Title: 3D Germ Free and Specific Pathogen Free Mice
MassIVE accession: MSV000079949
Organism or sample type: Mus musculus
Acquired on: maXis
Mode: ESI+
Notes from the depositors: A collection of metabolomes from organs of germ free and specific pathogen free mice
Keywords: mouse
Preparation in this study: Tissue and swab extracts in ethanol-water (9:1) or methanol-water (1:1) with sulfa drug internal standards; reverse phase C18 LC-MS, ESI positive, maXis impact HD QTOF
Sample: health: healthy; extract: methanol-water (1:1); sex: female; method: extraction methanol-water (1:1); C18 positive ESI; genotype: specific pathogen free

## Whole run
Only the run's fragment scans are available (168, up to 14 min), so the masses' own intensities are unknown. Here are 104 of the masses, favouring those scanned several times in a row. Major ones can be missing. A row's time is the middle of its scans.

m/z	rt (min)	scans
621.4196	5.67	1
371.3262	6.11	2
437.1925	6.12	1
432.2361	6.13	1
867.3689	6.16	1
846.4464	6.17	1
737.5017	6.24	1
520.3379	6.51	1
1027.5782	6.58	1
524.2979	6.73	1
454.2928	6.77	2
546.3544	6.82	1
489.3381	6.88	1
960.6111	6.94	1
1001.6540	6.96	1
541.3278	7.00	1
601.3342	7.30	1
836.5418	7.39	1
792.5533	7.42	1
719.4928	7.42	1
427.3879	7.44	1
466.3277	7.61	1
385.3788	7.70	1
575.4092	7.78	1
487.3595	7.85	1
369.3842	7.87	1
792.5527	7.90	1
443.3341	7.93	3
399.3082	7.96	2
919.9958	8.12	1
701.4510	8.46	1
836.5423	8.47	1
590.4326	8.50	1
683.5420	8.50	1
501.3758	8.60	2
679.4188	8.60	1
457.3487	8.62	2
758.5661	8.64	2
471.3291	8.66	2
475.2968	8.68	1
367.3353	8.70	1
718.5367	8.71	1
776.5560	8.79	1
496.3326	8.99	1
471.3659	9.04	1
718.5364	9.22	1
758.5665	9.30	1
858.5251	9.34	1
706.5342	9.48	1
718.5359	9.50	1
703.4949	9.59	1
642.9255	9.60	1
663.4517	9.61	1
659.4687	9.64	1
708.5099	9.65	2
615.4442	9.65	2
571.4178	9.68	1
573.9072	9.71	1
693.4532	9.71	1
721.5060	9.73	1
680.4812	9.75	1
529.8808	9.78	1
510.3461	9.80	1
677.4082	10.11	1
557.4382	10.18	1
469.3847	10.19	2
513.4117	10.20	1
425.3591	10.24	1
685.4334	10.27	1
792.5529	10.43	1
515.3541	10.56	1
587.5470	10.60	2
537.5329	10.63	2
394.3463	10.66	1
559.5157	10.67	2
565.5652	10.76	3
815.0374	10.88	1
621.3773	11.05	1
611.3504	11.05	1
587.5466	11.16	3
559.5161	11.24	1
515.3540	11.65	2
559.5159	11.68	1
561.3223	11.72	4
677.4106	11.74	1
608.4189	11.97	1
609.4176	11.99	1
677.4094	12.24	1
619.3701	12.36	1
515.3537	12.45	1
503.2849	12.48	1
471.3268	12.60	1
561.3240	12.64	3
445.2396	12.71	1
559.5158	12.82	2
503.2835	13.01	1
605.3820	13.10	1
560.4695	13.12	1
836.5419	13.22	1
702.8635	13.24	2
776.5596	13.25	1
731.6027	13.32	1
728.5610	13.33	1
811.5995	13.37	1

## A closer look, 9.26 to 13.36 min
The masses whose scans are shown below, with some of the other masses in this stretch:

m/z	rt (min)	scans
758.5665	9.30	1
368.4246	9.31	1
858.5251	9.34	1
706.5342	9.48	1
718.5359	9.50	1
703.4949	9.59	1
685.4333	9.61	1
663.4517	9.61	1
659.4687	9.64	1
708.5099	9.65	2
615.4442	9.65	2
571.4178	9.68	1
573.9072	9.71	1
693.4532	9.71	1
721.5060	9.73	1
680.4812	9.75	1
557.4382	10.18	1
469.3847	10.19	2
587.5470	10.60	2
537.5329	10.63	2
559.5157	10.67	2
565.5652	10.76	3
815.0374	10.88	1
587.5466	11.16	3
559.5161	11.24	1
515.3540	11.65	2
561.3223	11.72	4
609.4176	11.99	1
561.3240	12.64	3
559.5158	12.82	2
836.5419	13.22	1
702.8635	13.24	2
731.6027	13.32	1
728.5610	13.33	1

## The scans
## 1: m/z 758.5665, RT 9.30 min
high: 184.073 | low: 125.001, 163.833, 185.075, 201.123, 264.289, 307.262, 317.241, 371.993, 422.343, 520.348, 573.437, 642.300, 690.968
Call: PC 34:2, C42H80NO8P, [M+H]+; phosphatidylcholine by its class-specific fragments.
Annotated peaks: m/z 307.262 C20H35O2+ | m/z 184.073 C5H15NO4P+

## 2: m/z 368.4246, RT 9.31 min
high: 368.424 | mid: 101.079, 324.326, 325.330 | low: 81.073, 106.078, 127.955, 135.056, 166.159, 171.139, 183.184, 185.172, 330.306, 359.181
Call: Tentative composition C25H54N+. This scan alone may not settle the call. Much of the strong signal is not assigned to this ion.

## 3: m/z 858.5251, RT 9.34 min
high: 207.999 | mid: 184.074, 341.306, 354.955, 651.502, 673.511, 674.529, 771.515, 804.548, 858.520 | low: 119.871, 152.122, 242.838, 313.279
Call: A weak lead: PS 40:6, C46H78NO10P, [M+Na]+. This scan alone may not settle the call. Confidence 0.68.
Annotated peaks: m/z 858.520 precursor | m/z 341.306 C21H41O3+

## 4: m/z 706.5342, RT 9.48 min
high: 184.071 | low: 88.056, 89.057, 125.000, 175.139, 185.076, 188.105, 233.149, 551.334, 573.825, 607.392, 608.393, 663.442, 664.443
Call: Tentative composition C38H77NO8P+.

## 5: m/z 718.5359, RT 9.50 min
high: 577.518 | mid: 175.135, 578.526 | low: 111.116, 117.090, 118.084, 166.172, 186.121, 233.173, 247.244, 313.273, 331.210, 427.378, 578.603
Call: The ion is C39H77NO8P+. Confidence 0.99. Class: Glycerophospholipids.
Annotated peaks: m/z 578.526 C33H73NO4P+ | m/z 577.518 C37H69O4+ | m/z 427.378 C26H51O4+ | m/z 313.273 C19H37O3+ | m/z 175.135 C12H17N+•

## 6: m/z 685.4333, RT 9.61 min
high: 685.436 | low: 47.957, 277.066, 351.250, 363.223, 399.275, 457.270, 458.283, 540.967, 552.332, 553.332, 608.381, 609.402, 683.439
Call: The ion is C42H63NaO4P+. Another ion of the same compound would help confirm this.

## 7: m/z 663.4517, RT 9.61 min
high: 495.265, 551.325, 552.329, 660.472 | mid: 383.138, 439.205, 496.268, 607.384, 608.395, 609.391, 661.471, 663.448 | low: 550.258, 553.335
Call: The ion is C42H64O4P+. Much of the strong signal is not assigned to this ion.

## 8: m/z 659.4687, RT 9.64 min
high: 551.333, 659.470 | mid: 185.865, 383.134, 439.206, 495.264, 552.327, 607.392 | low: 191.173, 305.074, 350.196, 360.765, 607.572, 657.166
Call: Tentative composition C34H68NaO10+. Another ion of the same compound would help confirm this. Much of the strong signal is not assigned to this ion.

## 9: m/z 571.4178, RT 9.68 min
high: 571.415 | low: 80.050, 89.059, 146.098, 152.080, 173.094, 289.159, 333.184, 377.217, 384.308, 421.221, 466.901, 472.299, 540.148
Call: Tentative composition C30H60NaO8+.

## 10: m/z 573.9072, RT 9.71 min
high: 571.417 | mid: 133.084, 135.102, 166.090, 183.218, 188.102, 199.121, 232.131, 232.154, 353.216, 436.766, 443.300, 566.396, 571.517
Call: Low-mass fragments fit 135.102 C6H15O3+. No formula scored well. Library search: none.

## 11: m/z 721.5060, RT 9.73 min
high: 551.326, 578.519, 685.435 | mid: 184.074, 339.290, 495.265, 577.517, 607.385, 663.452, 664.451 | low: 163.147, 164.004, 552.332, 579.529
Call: Tentative composition C44H70N2O4P+. Another ion of the same compound would help confirm this.

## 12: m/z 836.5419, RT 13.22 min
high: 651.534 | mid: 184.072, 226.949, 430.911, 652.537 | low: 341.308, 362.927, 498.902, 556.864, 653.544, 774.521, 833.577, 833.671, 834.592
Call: Lipid: PS 40:6 (C46H78NO10P, [M+H]+).

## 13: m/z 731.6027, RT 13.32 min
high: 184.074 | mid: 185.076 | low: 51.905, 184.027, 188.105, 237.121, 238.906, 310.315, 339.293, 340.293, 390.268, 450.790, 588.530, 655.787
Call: SM 36:1;O2, C41H83N2O6P, [M+H]+; sphingomyelin by its class-specific fragments.
Annotated peaks: m/z 184.074 C5H15NO4P+

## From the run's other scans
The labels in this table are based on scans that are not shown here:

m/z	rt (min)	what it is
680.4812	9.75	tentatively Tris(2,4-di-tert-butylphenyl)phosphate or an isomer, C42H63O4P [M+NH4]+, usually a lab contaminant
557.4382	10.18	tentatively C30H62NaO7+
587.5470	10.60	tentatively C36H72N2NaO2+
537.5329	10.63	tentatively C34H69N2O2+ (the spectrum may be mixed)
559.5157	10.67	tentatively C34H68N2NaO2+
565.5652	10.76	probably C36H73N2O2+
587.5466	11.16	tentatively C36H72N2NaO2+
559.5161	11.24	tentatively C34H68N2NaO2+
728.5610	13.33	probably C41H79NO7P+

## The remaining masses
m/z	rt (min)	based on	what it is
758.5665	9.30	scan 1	PC 34:2, C42H80NO8P [M+H]+
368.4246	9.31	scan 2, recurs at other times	tentatively C25H54N+ (the spectrum may be mixed) (perhaps background, or a peak's tail)
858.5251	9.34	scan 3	tentatively PS 40:6, C46H78NO10P [M+Na]+
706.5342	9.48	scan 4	tentatively C38H77NO8P+
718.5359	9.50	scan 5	C39H77NO8P+
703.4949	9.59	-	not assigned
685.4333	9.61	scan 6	probably C42H63NaO4P+
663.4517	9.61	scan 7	probably C42H64O4P+ (the spectrum may be mixed)
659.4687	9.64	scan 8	tentatively C34H68NaO10+ (the spectrum may be mixed)
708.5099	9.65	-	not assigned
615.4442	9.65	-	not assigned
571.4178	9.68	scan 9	tentatively C30H60NaO8+
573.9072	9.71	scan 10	not assigned
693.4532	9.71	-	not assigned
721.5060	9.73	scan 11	tentatively C44H70N2O4P+
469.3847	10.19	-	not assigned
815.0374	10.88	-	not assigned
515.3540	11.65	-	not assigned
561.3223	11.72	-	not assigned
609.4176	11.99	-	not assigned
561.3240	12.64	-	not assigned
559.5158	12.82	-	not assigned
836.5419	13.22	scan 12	PS 40:6, C46H78NO10P [M+H]+
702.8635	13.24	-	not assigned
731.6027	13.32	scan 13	SM 36:1;O2, C41H83N2O6P [M+H]+